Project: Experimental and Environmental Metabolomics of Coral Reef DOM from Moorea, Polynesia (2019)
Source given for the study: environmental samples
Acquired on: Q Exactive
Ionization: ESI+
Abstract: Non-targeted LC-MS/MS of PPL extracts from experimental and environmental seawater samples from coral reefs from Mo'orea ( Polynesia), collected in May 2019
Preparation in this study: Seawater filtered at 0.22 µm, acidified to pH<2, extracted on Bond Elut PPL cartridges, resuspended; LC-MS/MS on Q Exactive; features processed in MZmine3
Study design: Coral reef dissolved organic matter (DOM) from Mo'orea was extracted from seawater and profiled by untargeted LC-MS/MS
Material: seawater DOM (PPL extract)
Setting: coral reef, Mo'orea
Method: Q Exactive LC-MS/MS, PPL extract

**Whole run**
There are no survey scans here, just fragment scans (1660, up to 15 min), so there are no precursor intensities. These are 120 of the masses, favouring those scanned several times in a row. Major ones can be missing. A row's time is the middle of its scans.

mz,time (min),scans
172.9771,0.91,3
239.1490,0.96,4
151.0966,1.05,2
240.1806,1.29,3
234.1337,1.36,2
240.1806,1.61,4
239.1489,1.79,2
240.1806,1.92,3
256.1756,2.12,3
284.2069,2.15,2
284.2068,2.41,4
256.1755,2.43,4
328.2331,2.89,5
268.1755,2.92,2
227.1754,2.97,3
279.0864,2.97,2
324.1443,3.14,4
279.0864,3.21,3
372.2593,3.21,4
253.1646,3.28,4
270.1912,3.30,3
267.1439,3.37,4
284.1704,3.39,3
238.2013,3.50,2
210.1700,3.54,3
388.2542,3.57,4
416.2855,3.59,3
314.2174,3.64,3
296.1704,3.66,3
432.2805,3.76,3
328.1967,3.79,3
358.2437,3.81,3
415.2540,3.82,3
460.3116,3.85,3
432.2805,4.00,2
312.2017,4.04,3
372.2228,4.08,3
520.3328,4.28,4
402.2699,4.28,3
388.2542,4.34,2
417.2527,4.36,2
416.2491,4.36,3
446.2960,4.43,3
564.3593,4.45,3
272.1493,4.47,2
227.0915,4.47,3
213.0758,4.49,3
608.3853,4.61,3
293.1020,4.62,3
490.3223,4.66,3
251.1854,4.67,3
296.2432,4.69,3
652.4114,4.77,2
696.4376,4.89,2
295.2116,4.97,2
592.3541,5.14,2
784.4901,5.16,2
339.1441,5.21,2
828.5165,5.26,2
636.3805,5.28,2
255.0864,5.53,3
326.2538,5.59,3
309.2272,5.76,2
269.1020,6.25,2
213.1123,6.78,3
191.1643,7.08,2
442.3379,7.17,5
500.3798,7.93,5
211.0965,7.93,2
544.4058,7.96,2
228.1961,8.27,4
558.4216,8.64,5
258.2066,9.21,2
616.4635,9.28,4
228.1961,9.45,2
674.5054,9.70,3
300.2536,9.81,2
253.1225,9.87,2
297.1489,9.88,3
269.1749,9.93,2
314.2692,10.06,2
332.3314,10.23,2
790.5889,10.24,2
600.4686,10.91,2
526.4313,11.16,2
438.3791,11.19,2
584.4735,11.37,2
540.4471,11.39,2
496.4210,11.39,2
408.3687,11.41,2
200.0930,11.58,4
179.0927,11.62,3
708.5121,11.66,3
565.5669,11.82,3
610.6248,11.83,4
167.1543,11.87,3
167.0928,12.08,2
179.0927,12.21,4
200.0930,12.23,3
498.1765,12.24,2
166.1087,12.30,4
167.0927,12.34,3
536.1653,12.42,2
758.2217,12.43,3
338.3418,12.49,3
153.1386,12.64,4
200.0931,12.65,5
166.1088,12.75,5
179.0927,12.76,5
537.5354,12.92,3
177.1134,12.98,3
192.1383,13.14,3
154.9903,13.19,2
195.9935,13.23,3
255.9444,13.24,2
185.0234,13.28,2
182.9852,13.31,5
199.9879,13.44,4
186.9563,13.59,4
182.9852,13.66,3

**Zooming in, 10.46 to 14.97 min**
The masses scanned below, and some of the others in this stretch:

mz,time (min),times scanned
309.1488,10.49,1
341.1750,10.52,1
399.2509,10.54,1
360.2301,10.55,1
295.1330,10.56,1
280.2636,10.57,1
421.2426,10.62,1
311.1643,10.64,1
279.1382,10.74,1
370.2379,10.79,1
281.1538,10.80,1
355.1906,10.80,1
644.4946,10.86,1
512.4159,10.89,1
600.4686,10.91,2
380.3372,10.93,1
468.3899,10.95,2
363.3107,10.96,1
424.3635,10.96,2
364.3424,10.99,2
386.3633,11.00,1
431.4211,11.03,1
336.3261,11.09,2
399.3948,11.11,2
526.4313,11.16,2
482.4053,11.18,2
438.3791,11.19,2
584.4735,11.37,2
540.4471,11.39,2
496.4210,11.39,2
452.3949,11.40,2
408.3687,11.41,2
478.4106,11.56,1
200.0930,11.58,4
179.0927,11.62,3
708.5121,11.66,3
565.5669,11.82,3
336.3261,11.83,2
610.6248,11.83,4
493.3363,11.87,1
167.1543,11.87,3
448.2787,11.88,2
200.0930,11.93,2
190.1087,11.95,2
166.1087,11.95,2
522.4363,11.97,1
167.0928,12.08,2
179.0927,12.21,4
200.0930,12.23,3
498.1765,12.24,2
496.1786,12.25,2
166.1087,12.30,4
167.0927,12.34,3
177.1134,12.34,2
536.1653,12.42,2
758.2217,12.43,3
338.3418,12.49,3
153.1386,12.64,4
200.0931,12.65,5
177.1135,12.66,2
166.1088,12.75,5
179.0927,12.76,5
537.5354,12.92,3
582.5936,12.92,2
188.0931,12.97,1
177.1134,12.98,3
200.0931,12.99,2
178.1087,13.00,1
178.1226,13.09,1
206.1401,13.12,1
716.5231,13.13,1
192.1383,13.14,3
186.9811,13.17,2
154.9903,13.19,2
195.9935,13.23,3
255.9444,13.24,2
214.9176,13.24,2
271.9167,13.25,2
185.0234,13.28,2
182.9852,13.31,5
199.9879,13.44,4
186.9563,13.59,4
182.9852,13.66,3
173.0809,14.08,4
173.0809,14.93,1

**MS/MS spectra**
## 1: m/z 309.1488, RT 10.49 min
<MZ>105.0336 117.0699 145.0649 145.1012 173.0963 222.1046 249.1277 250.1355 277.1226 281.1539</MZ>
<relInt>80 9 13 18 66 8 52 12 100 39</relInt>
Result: The ion is C20H21O3+. (p = 0.99).
Peaks:
- 105.0336 C7H5O+
- 117.0699 C9H9+
- 145.0649 C10H9O+
- 145.1012 C11H13+
- 173.0963 C12H13O+
- 249.1277 C18H17O+ loss of C2H4O2
- 277.1226 C19H17O2+ loss of CH4O
- 281.1539 C19H21O2+ loss of CO

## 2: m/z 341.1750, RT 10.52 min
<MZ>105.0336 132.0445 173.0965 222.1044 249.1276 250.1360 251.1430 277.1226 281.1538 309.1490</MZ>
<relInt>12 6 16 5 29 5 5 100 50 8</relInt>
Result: The ion is C21H25O4+. (p = 0.98).
Peaks:
- 105.0336 C7H5O+
- 173.0965 C12H13O+
- 249.1276 C18H17O+ loss of C3H8O3
- 251.1430 C18H19O+ loss of C3H6O3
- 277.1226 C19H17O2+
- 281.1538 C19H21O2+ loss of C2H4O2
- 309.1490 C20H21O3+ loss of CH4O

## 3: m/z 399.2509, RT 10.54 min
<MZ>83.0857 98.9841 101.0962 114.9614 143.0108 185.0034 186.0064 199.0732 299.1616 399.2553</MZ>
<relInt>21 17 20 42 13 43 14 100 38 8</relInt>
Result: Tri(butoxyethyl)phosphate, CCCCOCCOP(=O)(OCCOCCCC)OCCOCCCC or a close isomer (C18H39O7P, [M+H]+). (p = 0.99).
Possible structures for C18H39O7P [M+H]+ (probability):
- 0.52 Tri(butoxyethyl)phosphate, CCCCOCCOP(=O)(OCCOCCCC)OCCOCCCC
- 0.09 tris[1-(2-methylpropoxy)ethyl] phosphate, CC(C)COC(C)OP(=O)(OC(C)OCC(C)C)OC(C)OCC(C)C
- 0.39 not listed
Peaks:
- 83.0857 C6H11+
- 98.9841 H4O4P+
- 101.0962 C6H13O+
- 143.0108 C2H8O5P+
- 199.0732 C6H16O5P+
- 299.1616 C12H28O6P+
- 399.2553 C18H40O7P+ precursor

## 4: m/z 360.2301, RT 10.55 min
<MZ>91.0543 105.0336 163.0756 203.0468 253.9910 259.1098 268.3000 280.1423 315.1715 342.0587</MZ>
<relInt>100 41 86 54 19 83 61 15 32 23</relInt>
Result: Neutral losses: C2H7N to 315.1715. Small ions: 91.0543 C7H7+. Often a marker: 91.0543 (benzyl or tropylium); isomers are possible.

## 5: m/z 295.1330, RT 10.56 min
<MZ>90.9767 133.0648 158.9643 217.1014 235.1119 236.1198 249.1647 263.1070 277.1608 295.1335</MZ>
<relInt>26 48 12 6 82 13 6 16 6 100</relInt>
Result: Likely formula C19H18O3 ([M+H]+, ion C19H19O3+). (p = 0.76).
Peaks:
- 133.0648 C9H9O+
- 217.1014 C17H13+ loss of C2H6O3
- 235.1119 C17H15O+ loss of C2H4O2
- 263.1070 C18H15O2+ loss of CH4O
- 295.1335 C19H19O3+ precursor

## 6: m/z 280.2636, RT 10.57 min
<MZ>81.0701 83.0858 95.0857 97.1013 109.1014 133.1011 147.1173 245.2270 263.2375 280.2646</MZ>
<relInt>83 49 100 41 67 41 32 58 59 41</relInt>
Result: The ion is C18H34NO+. (p = 0.99).
Peaks:
- 81.0701 C6H9+
- 83.0858 C6H11+
- 95.0857 C7H11+
- 97.1013 C7H13+
- 109.1014 C8H13+
- 133.1011 C10H13+
- 147.1173 C11H15+
- 245.2270 C18H29+ loss of H2O + NH3
- 263.2375 C18H31O+ loss of NH3
- 280.2646 C18H34NO+ precursor

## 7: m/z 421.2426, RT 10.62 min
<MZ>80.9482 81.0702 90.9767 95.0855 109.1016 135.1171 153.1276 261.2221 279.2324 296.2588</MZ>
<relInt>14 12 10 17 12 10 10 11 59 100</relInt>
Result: Small ions: 135.1171 C10H15+, 109.1016 C8H13+, 95.0855 C7H11+, 81.0702 C6H9+.

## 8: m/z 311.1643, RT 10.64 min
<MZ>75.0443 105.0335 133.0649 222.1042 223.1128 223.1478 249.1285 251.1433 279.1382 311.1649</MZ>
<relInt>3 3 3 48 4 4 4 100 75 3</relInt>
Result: The ion is C20H23O3+. (p = 0.99).
Peaks:
- 249.1285 C18H17O+ loss of C2H6O2
- 251.1433 C18H19O+ loss of C2H4O2
- 279.1382 C19H19O2+ loss of CH4O
- 311.1649 C20H23O3+ precursor

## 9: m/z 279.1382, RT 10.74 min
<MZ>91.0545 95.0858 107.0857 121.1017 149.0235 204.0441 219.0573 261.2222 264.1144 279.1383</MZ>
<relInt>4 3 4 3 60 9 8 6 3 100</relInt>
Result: Formula candidates: C11H23N2O4S+, score 0.15. Small ions: 107.0857 C8H11+, 95.0858 C7H11+, 91.0545 C7H7+.

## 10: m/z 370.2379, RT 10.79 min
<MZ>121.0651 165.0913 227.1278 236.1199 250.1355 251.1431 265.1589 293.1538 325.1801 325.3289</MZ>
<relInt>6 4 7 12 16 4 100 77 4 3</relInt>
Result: Tentative composition C23H32NO3+. (p = 0.68).
Peaks:
- 121.0651 C8H9O+
- 265.1589 C19H21O+
- 293.1538 C20H21O2+

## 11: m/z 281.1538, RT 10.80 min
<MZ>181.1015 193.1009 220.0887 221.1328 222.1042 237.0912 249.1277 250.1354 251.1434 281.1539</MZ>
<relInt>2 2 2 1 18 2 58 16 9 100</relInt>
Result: The ion is C19H21O2+. (p = 0.99).
Peaks:
- 249.1277 C18H17O+ loss of CH4O
- 251.1434 C18H19O+ loss of CH2O
- 281.1539 C19H21O2+ precursor

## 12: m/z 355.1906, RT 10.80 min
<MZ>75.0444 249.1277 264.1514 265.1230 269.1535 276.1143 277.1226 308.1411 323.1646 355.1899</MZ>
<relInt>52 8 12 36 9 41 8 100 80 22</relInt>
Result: The ion is C22H27O4+. (p = 0.99).
Peaks:
- 75.0444 C3H7O2+
- 249.1277 C18H17O+
- 265.1230 C18H17O2+ loss of C4H10O2
- 269.1535 C18H21O2+ loss of C4H6O2
- 277.1226 C19H17O2+
- 323.1646 C21H23O3+ loss of CH4O
- 355.1899 C22H27O4+ precursor

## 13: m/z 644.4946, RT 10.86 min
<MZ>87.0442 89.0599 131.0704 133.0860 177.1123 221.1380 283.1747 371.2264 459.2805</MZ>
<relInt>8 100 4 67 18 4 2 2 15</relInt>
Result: Level 3: related to the [M+NH4]+ ion of Polidocanol, CCCCCCCCCCCCOCCOCCOCCOCCOCCOCCOCCOCCOCCO, with +C2H4O (+44.0262 Da). Ion C32H70NO11+, neutral C32H66O11. The link is tentative.
Peaks:
- 87.0442 C4H7O2+
- 89.0599 C4H9O2+
- 131.0704 C6H11O3+
- 133.0860 C6H13O3+
- 177.1123 C8H17O4+
- 221.1380 C10H21O5+
- 283.1747 C12H27O7+
- 371.2264 C16H35O9+
- 459.2805 C20H43O11+

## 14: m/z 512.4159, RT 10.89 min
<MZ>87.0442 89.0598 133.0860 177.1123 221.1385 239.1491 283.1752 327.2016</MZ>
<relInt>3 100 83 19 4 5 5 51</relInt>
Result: Likely formula C26H54O8 ([M+NH4]+, ion C26H58NO8+). (p = 0.96).
Peaks:
- 89.0598 C4H9O2+
- 133.0860 C6H13O3+
- 177.1123 C8H17O4+
- 239.1491 C10H23O6+
- 283.1752 C12H27O7+
- 327.2016 C14H31O8+

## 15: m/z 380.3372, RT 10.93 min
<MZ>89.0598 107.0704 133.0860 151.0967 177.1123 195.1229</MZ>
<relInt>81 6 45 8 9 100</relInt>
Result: [M+NH4]+ of C20H42O5; a weak lead is 3,6,9,12-Tetraoxatetracosan-1-ol, CCCCCCCCCCCCOCCOCCOCCOCCO or something close to it. (p = 0.69).
Peaks:
- 107.0704 C4H11O3+
- 151.0967 C6H15O4+
- 195.1229 C8H19O5+

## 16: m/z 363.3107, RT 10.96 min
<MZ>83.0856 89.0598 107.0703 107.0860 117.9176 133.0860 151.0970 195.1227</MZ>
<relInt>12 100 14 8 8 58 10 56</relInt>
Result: Comes out with scan 15, and the two masses fit one molecule, C20H42O5, as [M+NH4]+ there and [M+H]+ here. That would make the ion C20H43O5+.
Peaks:
- 83.0856 C6H11+
- 107.0703 C4H11O3+
- 107.0860 C8H11+
- 151.0970 C6H15O4+
- 195.1227 C8H19O5+

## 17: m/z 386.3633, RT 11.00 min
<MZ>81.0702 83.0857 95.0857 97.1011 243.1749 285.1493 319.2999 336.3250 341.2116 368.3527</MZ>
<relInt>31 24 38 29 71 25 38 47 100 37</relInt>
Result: The ion is C23H48NO3+. (p = 0.91).
Peaks:
- 81.0702 C6H9+
- 83.0857 C6H11+
- 95.0857 C7H11+
- 97.1011 C7H13+
- 319.2999 C22H39O+
- 336.3250 C22H42NO+
- 368.3527 C23H46NO2+ loss of H2O

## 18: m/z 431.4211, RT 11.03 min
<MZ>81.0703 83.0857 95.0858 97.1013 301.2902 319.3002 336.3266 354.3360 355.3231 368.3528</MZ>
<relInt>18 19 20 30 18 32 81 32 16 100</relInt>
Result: Tentative composition C25H55N2O3+. (p = 0.70).
Peaks:
- 81.0703 C6H9+
- 83.0857 C6H11+
- 95.0858 C7H11+
- 97.1013 C7H13+
- 336.3266 C22H42NO+
- 354.3360 C22H44NO2+
- 368.3528 C23H46NO2+

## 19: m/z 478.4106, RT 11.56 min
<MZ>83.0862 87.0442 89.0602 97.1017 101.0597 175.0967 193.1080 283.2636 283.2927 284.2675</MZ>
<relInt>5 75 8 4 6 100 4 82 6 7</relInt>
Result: Likely formula C26H52O6 ([M+NH4]+, ion C26H56NO6+). (p = 0.94).
Possible structures for C26H52O6 [M+NH4]+ (probability):
- 0.15 tetradecyl 4-[2-[2-(2-ethoxyethoxy)ethoxy]ethoxy]butanoate, CCCCCCCCCCCCCCOC(=O)CCCOCCOCCOCCOCC
- 0.85 not listed
Peaks:
- 83.0862 C6H11+
- 87.0442 C4H7O2+
- 97.1017 C7H13+
- 101.0597 C5H9O2+
- 175.0967 C8H15O4+
- 193.1080 C8H17O5+

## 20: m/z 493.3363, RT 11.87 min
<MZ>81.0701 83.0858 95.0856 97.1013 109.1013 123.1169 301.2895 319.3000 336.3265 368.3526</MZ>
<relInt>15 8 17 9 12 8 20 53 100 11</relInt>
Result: Small ions: 123.1169 C9H15+, 109.1013 C8H13+, 97.1013 C7H13+, 95.0856 C7H11+, 83.0858 C6H11+, 81.0701 C6H9+.

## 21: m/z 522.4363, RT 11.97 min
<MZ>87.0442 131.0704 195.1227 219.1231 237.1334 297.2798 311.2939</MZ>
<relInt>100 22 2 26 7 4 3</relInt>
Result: Likely formula C28H56O7 ([M+NH4]+, ion C28H60NO7+). (p = 0.96). Class: Carboxylic acids and derivatives.
Possible structures for C28H56O7 [M+NH4]+ (probability):
- 0.50 CCCCCCCCCCCCCCCCOCCOCCOCCOCCOCCOC(C)=O
- 0.50 not listed
Peaks:
- 87.0442 C4H7O2+
- 131.0704 C6H11O3+
- 219.1231 C10H19O5+
- 237.1334 C10H21O6+

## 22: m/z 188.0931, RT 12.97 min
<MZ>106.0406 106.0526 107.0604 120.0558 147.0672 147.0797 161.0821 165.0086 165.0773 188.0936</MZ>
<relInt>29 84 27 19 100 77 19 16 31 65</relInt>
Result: The ion is C9H10N5+. (p = 0.98).
Peaks:
- 106.0406 C5H4N3+ loss of C4H6N2
- 107.0604 C6H7N2+ loss of C3H3N3
- 120.0558 C6H6N3+ loss of C3H4N2
- 147.0672 C7H7N4+ loss of C2H3N
- 161.0821 C8H9N4+ loss of HCN
- 188.0936 C9H10N5+ precursor

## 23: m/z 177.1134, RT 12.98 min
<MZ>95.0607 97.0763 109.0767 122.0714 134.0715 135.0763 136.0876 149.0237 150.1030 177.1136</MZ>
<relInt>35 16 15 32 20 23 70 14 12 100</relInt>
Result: The ion is C9H13N4+. (p = 1.00).
Peaks:
- 95.0607 C5H7N2+ loss of C4H6N2
- 97.0763 C5H9N2+ loss of C4H4N2
- 109.0767 C6H9N2+ loss of C3H4N2
- 122.0714 C6H8N3+ loss of C3H5N
- 134.0715 C7H8N3+ loss of C2H5N
- 136.0876 C7H10N3+ loss of C2H3N
- 150.1030 C8H12N3+ loss of HCN
- 177.1136 C9H13N4+ precursor

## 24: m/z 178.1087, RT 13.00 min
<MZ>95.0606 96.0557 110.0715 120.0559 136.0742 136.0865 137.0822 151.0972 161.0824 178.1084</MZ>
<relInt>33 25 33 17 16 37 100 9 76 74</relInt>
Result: The ion is C8H12N5+. (p = 1.00).
Peaks:
- 95.0606 C5H7N2+ loss of C3H5N3
- 96.0557 C4H6N3+ loss of C4H6N2
- 110.0715 C5H8N3+ loss of C3H4N2
- 120.0559 C6H6N3+ loss of C2H6N2
- 136.0865 C7H10N3+ loss of CH2N2
- 137.0822 C6H9N4+ loss of C2H3N
- 151.0972 C7H11N4+ loss of HCN
- 161.0824 C8H9N4+ loss of NH3
- 178.1084 C8H12N5+ precursor

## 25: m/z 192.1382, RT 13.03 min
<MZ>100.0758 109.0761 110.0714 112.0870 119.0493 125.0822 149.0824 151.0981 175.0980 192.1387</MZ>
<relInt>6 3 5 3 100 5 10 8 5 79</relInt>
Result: The ion is C12H18NO+. (p = 1.00). Class: Benzene and substituted derivatives.
Peaks:
- 100.0758 C5H10NO+ loss of C7H8
- 119.0493 C8H7O+ loss of C4H11N
- 192.1387 C12H18NO+ precursor

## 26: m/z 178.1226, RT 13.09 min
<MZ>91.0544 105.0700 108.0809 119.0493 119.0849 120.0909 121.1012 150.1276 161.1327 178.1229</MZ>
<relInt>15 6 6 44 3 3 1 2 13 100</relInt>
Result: The ion is C11H16NO+. (p = 1.00).
Possible structures for C11H16NO [M]+ (probability):
- 0.15 trimethyl(phenacyl)azanium, C[N+](C)(C)CC(=O)c1ccccc1
- 0.05 (2-formylphenyl)methyl-trimethylazanium, C[N+](C)(C)Cc1ccccc1C=O
- 0.80 not listed
Peaks:
- 91.0544 C7H7+ loss of C4H9NO
- 105.0700 C8H9+ loss of C3H7NO
- 108.0809 C7H10N+ loss of C4H6O
- 119.0493 C8H7O+ loss of C3H9N
- 119.0849 C9H11+ loss of C2H5NO
- 178.1229 C11H16NO+ precursor

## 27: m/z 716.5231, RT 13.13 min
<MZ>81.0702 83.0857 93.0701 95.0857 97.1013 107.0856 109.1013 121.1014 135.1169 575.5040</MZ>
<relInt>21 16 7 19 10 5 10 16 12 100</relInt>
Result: [M+H]+ of PE 34:2, C39H74NO8P (rule-based lipid annotation).
Peaks:
- 81.0702 C6H9+
- 83.0857 C6H11+
- 93.0701 C7H9+
- 95.0857 C7H11+
- 97.1013 C7H13+
- 107.0856 C8H11+
- 109.1013 C8H13+
- 121.1014 C9H13+
- 135.1169 C10H15+
- 575.5040 C37H67O4+

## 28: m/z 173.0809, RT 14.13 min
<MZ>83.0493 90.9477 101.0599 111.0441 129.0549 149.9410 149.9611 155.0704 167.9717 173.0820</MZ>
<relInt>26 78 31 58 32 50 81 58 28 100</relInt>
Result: Tentative composition C8H13O4+. May be an in-source fragment.

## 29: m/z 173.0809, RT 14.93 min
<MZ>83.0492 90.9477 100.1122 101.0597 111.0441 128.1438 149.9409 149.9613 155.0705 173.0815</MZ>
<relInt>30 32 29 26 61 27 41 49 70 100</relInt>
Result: Neutral losses: H2O to 155.0705.

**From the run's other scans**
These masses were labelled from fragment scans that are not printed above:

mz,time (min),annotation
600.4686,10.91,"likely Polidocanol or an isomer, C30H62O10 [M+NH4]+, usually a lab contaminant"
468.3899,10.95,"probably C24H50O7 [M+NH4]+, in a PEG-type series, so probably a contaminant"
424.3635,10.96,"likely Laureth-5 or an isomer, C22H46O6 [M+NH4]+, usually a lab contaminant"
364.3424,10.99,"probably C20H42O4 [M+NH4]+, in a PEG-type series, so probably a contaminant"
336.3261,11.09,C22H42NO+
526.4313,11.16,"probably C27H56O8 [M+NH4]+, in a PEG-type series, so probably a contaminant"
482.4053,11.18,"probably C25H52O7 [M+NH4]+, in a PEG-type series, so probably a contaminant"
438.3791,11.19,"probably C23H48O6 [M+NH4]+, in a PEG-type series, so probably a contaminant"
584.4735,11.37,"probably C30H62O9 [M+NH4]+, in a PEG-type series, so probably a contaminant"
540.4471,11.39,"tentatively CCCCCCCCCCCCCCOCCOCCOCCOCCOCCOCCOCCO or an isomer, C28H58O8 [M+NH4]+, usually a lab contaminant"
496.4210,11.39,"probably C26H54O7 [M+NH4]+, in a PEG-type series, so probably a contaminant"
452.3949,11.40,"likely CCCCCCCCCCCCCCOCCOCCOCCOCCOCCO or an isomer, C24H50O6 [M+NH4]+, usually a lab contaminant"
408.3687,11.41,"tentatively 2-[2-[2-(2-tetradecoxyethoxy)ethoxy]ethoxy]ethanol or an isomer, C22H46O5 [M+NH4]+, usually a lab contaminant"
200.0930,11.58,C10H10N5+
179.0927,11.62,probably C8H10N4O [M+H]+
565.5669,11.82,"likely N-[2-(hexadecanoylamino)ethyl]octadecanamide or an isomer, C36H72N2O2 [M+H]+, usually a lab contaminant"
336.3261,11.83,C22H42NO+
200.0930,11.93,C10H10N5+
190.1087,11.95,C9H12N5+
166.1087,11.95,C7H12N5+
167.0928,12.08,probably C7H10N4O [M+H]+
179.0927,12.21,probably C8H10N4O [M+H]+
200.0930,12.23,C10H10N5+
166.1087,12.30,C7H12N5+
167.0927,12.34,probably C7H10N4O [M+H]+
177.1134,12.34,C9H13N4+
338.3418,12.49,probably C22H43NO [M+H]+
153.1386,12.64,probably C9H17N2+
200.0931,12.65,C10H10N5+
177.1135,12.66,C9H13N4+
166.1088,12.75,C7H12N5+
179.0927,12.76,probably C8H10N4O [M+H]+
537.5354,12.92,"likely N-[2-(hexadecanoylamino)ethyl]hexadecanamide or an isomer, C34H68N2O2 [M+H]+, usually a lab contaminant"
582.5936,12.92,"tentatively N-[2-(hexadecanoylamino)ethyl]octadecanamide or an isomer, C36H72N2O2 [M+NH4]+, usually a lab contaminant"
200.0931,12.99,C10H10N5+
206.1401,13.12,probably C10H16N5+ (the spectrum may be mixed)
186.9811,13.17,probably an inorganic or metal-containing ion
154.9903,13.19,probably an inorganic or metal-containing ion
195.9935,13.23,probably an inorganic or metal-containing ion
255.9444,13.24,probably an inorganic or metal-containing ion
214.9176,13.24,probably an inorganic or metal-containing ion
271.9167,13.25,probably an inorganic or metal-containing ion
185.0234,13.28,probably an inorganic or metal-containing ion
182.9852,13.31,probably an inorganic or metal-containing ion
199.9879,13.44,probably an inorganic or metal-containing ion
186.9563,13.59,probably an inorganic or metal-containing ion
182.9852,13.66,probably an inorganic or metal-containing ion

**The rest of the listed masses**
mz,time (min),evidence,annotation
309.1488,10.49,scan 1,C20H21O3+
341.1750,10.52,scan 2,C21H25O4+
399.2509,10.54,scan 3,"Tri(butoxyethyl)phosphate or an isomer, C18H39O7P [M+H]+, usually a lab contaminant"
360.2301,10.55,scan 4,unknown
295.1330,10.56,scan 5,probably C19H18O3 [M+H]+
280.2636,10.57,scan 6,C18H34NO+
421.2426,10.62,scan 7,unknown
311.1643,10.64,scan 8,C20H23O3+
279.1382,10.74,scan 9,unknown
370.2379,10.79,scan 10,tentatively C23H32NO3+
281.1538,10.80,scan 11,C19H21O2+
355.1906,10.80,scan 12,C22H27O4+
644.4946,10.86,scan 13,"probably C32H66O11 [M+NH4]+, in a PEG-type series, so probably a contaminant"
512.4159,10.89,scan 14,"probably C26H54O8 [M+NH4]+, in a PEG-type series, so probably a contaminant"
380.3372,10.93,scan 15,"tentatively 3,6,9,12-Tetraoxatetracosan-1-ol or an isomer, C20H42O5 [M+NH4]+, usually a lab contaminant"
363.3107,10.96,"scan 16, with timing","probably [M+H]+ of the molecule that gives 380.3372 (tentatively 3,6,9,12-Tetraoxatetracosan-1-ol or an isomer), usually a lab contaminant"
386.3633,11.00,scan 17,C23H48NO3+
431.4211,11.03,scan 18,tentatively C25H55N2O3+
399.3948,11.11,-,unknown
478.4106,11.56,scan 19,probably C26H52O6 [M+NH4]+
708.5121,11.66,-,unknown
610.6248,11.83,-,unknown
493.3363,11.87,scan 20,unknown
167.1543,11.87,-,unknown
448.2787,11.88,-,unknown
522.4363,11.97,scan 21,probably C28H56O7 [M+NH4]+
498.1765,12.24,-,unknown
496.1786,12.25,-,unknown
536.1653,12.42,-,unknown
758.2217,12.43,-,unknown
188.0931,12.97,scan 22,C9H10N5+
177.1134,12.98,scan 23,C9H13N4+
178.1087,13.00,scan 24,C8H12N5+
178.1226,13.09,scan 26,C11H16NO+
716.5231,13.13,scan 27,"PE 34:2, C39H74NO8P [M+H]+"
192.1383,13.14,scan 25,C12H18NO+
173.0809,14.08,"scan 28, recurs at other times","tentatively C8H13O4+ (perhaps background, or a peak's tail)"
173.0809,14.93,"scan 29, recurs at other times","unknown (perhaps background, or a peak's tail)"

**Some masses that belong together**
- At 10.93 min, 2 masses probably come from one molecule, tentatively 3,6,9,12-Tetraoxatetracosan-1-ol or an isomer (C20H42O5), usually a lab contaminant: 380.3372 [M+NH4]+ and 363.3107 [M+H]+.